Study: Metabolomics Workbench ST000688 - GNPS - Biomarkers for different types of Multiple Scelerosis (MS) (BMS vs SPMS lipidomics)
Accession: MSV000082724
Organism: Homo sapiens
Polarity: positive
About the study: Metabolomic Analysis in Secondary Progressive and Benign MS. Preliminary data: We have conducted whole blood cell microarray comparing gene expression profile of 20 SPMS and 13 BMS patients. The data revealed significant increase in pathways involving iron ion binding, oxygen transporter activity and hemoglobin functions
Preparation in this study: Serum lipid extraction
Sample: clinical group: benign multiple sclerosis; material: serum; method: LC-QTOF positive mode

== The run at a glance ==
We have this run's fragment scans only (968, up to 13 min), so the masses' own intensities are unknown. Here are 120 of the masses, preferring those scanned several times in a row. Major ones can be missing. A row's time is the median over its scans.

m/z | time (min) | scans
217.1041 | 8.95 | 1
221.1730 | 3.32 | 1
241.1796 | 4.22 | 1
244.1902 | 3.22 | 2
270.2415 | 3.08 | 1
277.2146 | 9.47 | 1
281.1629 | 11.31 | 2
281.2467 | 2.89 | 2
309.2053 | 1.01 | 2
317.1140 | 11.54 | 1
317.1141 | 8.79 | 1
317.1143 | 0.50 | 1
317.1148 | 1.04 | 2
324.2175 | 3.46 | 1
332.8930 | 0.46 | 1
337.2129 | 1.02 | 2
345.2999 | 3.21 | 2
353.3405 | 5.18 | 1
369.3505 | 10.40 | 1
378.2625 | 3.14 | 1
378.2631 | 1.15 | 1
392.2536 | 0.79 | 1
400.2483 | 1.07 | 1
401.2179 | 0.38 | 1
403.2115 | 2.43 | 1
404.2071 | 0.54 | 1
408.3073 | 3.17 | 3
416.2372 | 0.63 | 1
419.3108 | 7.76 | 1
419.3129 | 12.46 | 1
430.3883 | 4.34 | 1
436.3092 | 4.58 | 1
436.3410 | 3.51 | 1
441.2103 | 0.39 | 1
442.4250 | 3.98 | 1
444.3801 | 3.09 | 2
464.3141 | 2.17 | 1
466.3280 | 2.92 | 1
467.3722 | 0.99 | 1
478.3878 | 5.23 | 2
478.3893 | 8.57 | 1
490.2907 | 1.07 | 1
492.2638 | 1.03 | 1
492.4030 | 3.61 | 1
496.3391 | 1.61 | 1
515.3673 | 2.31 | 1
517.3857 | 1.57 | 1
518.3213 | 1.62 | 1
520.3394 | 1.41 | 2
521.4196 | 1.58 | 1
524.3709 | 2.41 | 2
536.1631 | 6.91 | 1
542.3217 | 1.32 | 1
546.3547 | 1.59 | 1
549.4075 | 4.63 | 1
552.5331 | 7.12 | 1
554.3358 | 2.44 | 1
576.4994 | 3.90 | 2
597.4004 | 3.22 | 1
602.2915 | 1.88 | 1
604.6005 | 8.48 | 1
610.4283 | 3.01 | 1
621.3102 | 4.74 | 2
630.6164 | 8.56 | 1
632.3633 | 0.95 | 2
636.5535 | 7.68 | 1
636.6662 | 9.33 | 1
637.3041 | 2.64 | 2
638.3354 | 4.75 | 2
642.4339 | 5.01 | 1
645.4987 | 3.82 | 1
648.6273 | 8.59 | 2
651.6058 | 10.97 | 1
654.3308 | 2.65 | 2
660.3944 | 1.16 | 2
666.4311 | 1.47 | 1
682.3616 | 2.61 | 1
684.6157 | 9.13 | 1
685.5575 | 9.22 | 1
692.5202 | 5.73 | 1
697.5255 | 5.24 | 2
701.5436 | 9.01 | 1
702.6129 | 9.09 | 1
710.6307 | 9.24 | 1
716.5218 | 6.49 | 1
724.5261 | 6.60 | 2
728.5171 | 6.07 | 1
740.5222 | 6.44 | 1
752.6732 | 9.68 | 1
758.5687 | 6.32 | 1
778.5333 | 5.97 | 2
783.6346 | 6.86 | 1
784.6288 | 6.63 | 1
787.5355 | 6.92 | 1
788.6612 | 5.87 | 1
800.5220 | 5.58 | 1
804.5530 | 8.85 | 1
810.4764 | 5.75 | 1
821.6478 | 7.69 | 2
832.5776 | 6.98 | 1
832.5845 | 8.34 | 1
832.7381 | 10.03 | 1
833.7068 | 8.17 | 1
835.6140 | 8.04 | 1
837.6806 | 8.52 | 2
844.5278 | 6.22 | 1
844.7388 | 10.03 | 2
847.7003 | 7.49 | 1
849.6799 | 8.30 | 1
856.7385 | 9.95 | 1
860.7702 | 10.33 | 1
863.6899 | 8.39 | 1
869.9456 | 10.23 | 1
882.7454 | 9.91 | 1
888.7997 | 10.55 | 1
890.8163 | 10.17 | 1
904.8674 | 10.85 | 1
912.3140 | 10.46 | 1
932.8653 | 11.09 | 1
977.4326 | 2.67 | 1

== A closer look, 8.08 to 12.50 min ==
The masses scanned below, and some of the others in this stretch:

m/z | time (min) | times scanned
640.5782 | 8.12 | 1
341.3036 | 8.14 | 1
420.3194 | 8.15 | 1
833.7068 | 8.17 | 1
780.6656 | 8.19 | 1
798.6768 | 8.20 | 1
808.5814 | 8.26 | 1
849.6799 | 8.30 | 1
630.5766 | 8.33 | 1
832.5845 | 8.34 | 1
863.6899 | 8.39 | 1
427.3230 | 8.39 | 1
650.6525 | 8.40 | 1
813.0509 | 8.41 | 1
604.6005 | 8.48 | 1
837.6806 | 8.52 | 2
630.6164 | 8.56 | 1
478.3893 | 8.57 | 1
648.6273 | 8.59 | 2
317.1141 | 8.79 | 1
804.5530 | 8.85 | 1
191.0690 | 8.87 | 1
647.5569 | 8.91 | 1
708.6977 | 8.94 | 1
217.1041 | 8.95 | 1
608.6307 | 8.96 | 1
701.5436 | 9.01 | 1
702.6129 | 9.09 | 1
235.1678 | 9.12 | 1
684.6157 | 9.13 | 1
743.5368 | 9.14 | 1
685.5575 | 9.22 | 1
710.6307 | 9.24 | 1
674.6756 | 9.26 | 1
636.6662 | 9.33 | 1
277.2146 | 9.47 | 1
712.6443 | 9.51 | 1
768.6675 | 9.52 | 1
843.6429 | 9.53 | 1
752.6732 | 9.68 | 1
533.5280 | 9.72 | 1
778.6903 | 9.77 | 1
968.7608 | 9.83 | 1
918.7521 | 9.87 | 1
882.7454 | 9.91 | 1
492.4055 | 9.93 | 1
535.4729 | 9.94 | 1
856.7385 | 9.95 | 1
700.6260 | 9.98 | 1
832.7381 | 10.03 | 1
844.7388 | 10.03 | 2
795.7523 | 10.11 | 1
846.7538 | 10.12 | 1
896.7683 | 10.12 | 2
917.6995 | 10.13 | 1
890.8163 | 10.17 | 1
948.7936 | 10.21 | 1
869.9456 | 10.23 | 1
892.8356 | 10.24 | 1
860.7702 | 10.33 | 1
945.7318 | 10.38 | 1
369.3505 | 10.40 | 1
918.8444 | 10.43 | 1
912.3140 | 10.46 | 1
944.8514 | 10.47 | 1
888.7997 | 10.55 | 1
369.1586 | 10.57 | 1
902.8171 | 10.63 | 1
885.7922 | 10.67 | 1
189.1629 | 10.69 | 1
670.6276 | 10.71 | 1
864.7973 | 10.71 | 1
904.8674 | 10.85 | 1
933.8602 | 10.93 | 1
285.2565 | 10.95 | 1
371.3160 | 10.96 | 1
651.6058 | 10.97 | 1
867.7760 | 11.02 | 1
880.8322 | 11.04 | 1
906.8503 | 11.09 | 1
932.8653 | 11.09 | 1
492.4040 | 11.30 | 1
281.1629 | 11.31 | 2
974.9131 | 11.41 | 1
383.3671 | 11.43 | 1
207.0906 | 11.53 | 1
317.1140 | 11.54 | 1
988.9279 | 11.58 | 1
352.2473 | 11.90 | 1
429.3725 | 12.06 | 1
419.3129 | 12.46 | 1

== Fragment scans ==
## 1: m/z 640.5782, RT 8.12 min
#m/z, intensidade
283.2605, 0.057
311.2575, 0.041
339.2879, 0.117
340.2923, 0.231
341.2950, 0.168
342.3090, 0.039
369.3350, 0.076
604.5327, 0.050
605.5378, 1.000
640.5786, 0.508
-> Tentative composition C39H76NO5+. The selected precursor is its M+2 isotope peak. Estimated probability 0.83.

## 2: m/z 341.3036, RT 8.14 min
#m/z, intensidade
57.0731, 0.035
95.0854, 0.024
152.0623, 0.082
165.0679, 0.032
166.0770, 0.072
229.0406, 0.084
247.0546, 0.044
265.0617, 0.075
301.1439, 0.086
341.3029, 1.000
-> Tentative composition C21H41O3+. The call may need more than this one scan.

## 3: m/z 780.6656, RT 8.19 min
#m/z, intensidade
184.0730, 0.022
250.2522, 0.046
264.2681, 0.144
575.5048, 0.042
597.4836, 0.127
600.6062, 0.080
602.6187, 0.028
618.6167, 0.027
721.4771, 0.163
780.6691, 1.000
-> Composition C47H90NO7+; not identified further. Estimated probability 0.97.
Fragment ions:
- 250.2522 C17H32N+
- 264.2681 C18H34N+
- 575.5048 C37H67O4+
- 600.6062 C41H78NO+
- 602.6187 C41H80NO+
- 618.6167 C41H80NO2+
- 780.6691 precursor

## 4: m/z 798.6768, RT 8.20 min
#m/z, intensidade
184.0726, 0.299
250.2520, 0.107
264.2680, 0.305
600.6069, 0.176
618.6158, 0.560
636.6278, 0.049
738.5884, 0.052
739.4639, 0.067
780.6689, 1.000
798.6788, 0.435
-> [M+H]+ of HexCer 41:1;O2, C47H91NO8 (rule-based lipid annotation). Sum composition; the individual chains are not resolved.
Fragment ions:
- 250.2520 C17H32N+
- 264.2680 C18H34N+
- 600.6069 C41H78NO+
- 618.6158 C41H80NO2+
- 636.6278 C41H82NO3+
- 780.6689 C47H90NO7+ (loss of H2O)
- 798.6788 precursor

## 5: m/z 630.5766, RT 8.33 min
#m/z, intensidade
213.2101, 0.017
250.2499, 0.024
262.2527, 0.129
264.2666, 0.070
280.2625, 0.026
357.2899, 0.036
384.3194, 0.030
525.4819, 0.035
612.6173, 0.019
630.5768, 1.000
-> A weak lead: Cer 39:1;O2, C39H77NO3, [M+Na]+. Another ion of the same compound would help confirm this. Estimated probability 0.53.
Fragment ions:
- 250.2499 C15H33NNa+
- 262.2527 C18H32N+
- 630.5768 precursor

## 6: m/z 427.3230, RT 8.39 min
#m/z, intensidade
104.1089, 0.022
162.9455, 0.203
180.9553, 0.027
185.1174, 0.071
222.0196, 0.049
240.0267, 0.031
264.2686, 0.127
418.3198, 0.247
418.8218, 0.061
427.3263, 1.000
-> No annotation.

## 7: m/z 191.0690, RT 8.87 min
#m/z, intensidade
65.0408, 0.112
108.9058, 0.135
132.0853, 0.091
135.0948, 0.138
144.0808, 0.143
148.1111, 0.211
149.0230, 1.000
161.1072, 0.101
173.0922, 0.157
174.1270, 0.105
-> Neutral losses: C3H6 to 149.0230.

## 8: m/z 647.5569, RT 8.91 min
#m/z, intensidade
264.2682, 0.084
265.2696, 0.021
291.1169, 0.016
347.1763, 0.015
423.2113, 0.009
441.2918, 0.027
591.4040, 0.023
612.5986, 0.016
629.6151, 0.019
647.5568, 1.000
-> Composition C39H76NaO5+; not identified further. Another ion of the same compound would help confirm this.

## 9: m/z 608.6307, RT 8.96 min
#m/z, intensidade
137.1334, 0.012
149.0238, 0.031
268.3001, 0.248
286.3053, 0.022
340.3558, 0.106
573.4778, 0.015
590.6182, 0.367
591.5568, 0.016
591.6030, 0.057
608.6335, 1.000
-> Neutral losses: NH3 to 591.6030, H2O to 590.6182.

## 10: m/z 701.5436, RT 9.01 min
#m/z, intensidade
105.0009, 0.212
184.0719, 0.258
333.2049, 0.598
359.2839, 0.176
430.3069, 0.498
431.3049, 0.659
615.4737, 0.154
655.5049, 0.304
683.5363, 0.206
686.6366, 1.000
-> Neutral losses: H2O to 683.5363, C2H6O to 655.5049.

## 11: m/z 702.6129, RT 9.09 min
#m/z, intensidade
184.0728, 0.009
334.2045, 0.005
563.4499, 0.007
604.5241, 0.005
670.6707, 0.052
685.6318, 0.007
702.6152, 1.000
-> Tentative composition C43H85KNO3+. Another ion of the same compound would help confirm this.

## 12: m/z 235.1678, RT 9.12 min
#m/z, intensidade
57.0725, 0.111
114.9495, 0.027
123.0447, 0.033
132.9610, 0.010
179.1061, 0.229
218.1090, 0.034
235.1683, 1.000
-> Neutral losses: C4H8 to 179.1061.

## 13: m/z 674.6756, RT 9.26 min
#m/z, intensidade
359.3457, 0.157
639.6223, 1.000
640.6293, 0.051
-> Reads as inorganic or metal-containing ion. Estimated probability 0.80.

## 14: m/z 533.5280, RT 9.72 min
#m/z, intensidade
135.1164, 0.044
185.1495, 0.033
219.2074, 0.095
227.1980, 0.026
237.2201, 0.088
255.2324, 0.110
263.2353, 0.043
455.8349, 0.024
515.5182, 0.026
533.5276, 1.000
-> Tentative composition C36H69O2+. Estimated probability 0.65.
Fragment ions:
- 135.1164 C10H15+
- 237.2201 C16H29O+
- 255.2324 C16H31O2+
- 263.2353 C18H31O+
- 515.5182 C36H67O+ (loss of H2O)
- 533.5276 precursor

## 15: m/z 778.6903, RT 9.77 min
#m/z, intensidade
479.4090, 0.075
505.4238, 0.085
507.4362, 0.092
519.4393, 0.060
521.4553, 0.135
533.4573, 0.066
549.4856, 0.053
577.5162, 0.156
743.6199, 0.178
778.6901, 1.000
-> Composition C48H92NO6+; not identified further. Estimated probability 0.92.
Fragment ions:
- 479.4090 C30H55O4+
- 505.4238 C32H57O4+
- 519.4393 C33H59O4+
- 521.4553 C33H61O4+
- 533.4573 C34H61O4+
- 549.4856 C35H65O4+
- 577.5162 C37H69O4+
- 778.6901 precursor

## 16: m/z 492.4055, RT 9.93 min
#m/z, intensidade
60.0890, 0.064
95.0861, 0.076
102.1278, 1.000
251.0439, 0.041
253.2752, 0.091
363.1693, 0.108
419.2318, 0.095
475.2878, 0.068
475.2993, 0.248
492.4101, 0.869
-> Ranked ion formulas (unconfirmed): C30H54NO4+ 0.31. Fragments with one fitting formula: 102.1278 C6H16N+, 95.0861 C7H11+.

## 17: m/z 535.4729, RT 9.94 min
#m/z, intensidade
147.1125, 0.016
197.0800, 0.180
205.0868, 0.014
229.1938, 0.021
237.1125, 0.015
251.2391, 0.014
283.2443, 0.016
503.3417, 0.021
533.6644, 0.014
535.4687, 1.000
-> Ranked ion formulas (unconfirmed): C34H63O4+ 0.47. Fragments with one fitting formula: 147.1125 C6H15N2O2+.

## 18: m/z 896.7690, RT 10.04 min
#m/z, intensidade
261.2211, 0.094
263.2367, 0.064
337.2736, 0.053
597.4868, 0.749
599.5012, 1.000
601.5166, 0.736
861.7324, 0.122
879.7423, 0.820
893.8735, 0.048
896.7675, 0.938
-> Lipid: TG 54:6 (C57H98O6, [M+NH4]+). Sum composition; the individual chains are not resolved.
Fragment ions:
- 261.2211 C18H29O+
- 263.2367 C18H31O+
- 337.2736 C21H37O3+
- 597.4868 C39H65O4+
- 599.5012 C39H67O4+
- 601.5166 C39H69O4+
- 861.7324 C57H97O5+ (loss of H2O + NH3)
- 879.7423 C57H99O6+ (loss of NH3)
- 896.7675 precursor

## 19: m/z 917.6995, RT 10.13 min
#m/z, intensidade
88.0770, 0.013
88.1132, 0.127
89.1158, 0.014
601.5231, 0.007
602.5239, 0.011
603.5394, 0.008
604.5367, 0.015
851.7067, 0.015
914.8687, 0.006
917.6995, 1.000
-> Elutes with scan 18, and the two masses fit one molecule, C57H98O6, as [M+NH4]+ there and [M+K]+ here. That would make the ion C57H98KO6+.

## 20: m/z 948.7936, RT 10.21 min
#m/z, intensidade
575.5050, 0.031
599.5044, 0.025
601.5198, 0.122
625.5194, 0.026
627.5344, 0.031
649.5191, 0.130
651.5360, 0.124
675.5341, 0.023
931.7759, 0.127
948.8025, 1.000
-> Ion C61H106NO6+, likely [M+NH4]+ of C61H102O6; structure open. Estimated probability 0.99. Likely class: Glycerolipids.
Fragment ions:
- 575.5050 C37H67O4+
- 599.5044 C39H67O4+
- 601.5198 C39H69O4+
- 625.5194 C41H69O4+
- 627.5344 C41H71O4+
- 649.5191 C43H69O4+
- 651.5360 C43H71O4+
- 675.5341 C45H71O4+
- 931.7759 C61H103O6+ (loss of NH3)
- 948.8025 precursor

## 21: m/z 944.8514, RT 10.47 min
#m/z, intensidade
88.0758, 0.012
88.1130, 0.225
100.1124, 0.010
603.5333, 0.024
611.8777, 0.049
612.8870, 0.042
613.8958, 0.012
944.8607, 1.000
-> Tentative composition C60H112NO6+. The selected precursor is its M+2 isotope peak. Estimated probability 0.50.

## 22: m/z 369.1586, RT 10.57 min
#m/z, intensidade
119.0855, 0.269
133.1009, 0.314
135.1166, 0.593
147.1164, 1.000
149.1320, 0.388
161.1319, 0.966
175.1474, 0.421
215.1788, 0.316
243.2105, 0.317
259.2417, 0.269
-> Fragments with one fitting formula: 161.1319 C12H17+, 149.1320 C11H17+, 147.1164 C11H15+, 135.1166 C10H15+, 133.1009 C10H13+, 119.0855 C9H11+.

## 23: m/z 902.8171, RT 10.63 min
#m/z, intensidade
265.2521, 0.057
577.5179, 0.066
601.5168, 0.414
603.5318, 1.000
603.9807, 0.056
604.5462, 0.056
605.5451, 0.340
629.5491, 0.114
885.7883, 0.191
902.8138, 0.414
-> triacylglycerol; TG 54:3; C57H104O6; [M+NH4]+. Only the total of carbons and double bonds is known.
Fragment ions:
- 265.2521 C18H33O+
- 577.5179 C37H69O4+
- 601.5168 C39H69O4+
- 603.5318 C39H71O4+
- 604.5462 C35H74NO6+
- 629.5491 C41H73O4+
- 885.7883 C57H105O6+ (loss of NH3)
- 902.8138 precursor

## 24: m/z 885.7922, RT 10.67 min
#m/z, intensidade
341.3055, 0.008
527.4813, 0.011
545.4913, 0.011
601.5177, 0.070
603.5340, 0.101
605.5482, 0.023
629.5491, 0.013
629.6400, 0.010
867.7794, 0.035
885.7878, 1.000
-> Elutes with scan 23, and together they fit one molecule, C57H104O6, as [M+NH4]+ there and [M+H]+ here. That would make the ion C57H105O6+.
Fragment ions:
- 341.3055 C21H41O3+
- 527.4813 C36H63O2+
- 545.4913 C36H65O3+
- 601.5177 C39H69O4+
- 603.5340 C39H71O4+
- 605.5482 C39H73O4+
- 629.5491 C41H73O4+
- 867.7794 C57H103O5+ (loss of H2O)
- 885.7878 precursor

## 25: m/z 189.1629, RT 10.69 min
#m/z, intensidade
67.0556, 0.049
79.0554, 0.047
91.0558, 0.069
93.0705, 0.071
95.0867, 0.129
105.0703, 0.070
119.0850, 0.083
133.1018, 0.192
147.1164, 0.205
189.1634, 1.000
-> Composition C14H21+; not identified further. A better scan would help confirm this. Estimated probability 0.98.
Fragment ions:
- 93.0705 C7H9+ (loss of C7H12)
- 105.0703 C8H9+ (loss of C6H12)
- 119.0850 C9H11+ (loss of C5H10)
- 133.1018 C10H13+ (loss of C4H8)
- 147.1164 C11H15+ (loss of C3H6)
- 189.1634 precursor

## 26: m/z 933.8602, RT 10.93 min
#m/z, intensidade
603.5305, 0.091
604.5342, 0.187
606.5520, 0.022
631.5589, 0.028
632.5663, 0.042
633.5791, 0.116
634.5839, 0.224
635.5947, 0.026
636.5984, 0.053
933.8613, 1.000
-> Tentative composition C58H113N2O6+. Another ion of the same compound would help confirm this. Estimated probability 0.85.
Fragment ions:
- 631.5589 C36H75N2O6+
- 635.5947 C41H79O4+
- 933.8613 precursor

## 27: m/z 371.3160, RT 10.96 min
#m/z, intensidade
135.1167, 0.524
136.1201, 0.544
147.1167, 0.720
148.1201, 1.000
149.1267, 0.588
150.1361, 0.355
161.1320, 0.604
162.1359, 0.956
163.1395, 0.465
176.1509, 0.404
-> Fragments with one fitting formula: 161.1320 C12H17+, 147.1167 C11H15+, 135.1167 C10H15+.

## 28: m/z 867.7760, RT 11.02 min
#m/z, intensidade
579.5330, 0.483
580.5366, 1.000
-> Composition C55H104NaO5+; not identified further. Another ion of the same compound would help confirm this.

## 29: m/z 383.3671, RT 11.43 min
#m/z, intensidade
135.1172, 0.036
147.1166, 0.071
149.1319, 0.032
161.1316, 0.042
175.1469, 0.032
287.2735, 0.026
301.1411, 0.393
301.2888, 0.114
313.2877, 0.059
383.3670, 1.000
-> Fragments with one fitting formula: 161.1316 C12H17+, 149.1319 C11H17+, 147.1166 C11H15+, 135.1172 C10H15+.

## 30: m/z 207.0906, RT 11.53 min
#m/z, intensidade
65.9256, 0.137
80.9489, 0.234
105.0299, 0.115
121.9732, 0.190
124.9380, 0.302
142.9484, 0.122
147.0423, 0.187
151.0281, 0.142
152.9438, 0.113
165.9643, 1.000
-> Probably not a sample metabolite as such: calcium adduct ion, CaC8H18NONa+. Estimated probability 0.67.

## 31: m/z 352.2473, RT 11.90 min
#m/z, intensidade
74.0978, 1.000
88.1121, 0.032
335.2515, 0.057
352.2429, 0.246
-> Composition C20H34NO4+; not identified further. A better scan would help confirm this.

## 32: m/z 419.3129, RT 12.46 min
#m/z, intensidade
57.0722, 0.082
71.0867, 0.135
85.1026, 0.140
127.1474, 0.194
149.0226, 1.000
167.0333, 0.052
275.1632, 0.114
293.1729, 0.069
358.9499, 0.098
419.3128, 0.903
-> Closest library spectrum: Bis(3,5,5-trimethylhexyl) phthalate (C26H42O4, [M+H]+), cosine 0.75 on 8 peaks; too weak to name it. Ranked ion formulas (unconfirmed): C26H43O4+ 0.70. If right, neutral C26H42O4, [M+H]+. Under C26H43O4+: fragments: 293.1729 C17H25O4+, 275.1632 C17H23O3+, 167.0333 C8H7O4+, 149.0226 C8H5O3+, 127.1474 C9H19+.

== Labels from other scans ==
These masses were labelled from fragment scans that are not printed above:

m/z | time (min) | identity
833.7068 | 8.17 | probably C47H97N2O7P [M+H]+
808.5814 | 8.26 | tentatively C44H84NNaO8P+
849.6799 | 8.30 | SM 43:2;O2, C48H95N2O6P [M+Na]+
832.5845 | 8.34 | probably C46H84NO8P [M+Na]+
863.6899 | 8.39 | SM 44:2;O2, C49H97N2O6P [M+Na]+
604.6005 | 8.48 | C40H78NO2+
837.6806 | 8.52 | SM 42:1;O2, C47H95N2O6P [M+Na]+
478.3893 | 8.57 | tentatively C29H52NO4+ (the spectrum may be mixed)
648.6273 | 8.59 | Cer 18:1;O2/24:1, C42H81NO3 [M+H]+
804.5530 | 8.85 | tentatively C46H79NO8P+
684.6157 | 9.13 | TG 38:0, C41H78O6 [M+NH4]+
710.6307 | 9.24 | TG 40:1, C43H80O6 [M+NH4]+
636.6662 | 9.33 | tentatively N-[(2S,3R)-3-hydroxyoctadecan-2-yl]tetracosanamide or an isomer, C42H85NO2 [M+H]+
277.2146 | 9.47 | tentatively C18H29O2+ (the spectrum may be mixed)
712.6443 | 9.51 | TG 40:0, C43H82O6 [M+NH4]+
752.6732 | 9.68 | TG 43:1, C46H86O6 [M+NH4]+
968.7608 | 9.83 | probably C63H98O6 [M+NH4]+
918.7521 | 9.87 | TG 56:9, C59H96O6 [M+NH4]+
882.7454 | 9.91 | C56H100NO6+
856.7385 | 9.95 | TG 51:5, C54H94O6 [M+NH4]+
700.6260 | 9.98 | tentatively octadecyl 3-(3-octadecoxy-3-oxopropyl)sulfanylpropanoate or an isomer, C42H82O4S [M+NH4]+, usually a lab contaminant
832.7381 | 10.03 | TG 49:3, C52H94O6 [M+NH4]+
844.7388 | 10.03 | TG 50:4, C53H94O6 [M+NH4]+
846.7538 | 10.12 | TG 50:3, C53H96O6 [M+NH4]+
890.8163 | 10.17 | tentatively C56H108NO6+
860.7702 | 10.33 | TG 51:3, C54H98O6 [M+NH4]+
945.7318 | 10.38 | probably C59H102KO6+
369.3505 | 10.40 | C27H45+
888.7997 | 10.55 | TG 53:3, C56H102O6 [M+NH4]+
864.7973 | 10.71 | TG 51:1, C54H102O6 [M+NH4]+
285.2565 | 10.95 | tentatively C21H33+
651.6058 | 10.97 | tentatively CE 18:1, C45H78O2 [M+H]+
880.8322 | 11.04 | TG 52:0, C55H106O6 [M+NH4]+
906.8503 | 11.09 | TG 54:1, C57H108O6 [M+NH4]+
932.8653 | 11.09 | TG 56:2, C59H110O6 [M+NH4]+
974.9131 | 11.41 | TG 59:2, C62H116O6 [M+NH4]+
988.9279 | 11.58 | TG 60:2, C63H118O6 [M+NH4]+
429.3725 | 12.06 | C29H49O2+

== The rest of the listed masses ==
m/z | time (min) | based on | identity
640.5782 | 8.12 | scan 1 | perhaps an isotope peak of C39H76NO5+
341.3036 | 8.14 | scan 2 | tentatively C21H41O3+
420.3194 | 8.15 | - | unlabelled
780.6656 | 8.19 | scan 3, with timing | probably [M+H-H2O]+ of the molecule that gives 798.6768 (HexCer 41:1;O2)
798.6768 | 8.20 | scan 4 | HexCer 41:1;O2, C47H91NO8 [M+H]+
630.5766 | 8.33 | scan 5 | tentatively Cer 39:1;O2, C39H77NO3 [M+Na]+
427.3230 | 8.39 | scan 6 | unlabelled
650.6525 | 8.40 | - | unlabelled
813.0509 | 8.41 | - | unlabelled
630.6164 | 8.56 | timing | probably [M+H-H2O]+ of the molecule that gives 648.6273 (Cer 18:1;O2/24:1)
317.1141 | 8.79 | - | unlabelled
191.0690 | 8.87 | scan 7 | unlabelled
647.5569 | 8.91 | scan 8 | probably C39H76NaO5+
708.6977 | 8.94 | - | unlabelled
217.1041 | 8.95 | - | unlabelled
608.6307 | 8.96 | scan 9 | unlabelled
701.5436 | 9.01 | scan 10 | unlabelled
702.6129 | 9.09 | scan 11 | tentatively C43H85KNO3+
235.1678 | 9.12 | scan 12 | unlabelled
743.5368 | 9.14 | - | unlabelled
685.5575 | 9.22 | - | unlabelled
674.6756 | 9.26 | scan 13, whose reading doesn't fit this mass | unlabelled
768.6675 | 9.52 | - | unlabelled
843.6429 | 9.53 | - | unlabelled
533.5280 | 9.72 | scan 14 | tentatively C36H69O2+
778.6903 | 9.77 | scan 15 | C48H92NO6+
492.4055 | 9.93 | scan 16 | unlabelled
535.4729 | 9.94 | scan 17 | unlabelled
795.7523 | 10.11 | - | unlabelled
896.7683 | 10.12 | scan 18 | TG 54:6, C57H98O6 [M+NH4]+
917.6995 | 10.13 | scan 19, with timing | probably [M+K]+ of the molecule that gives 896.7683 (TG 54:6)
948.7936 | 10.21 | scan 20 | probably C61H102O6 [M+NH4]+
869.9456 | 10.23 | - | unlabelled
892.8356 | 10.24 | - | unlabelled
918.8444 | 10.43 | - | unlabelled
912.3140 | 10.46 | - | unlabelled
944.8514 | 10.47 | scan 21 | perhaps an isotope peak of C60H112NO6+
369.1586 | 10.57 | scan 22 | unlabelled
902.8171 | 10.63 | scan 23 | TG 54:3, C57H104O6 [M+NH4]+
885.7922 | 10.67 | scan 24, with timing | probably [M+H]+ of the molecule that gives 902.8171 (TG 54:3)
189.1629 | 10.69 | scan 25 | probably C14H21+
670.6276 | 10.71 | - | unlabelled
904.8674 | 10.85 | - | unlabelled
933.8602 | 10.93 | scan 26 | tentatively C58H113N2O6+
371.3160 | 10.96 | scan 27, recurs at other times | unlabelled (perhaps background, or a peak's tail)
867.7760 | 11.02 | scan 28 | probably C55H104NaO5+
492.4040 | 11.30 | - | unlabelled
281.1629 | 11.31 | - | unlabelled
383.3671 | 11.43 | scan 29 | unlabelled
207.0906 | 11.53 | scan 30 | probably a calcium adduct ion
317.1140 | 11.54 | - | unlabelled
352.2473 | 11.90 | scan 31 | probably C20H34NO4+
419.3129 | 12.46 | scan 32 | unlabelled

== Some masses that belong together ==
- At 8.20 min, 2 masses probably come from one molecule, HexCer 41:1;O2 (C47H91NO8): 798.6768 [M+H]+ and 780.6656 [M+H-H2O]+.
- At 8.59 min, 2 masses probably come from one molecule, Cer 18:1;O2/24:1 (C42H81NO3): 648.6273 [M+H]+ and 630.6164 [M+H-H2O]+.
- At 10.12 min, 2 masses probably come from one molecule, TG 54:6 (C57H98O6): 896.7683 [M+NH4]+ and 917.6995 [M+K]+.
- At 10.63 min, 2 masses probably come from one molecule, TG 54:3 (C57H104O6): 902.8171 [M+NH4]+ and 885.7922 [M+H]+.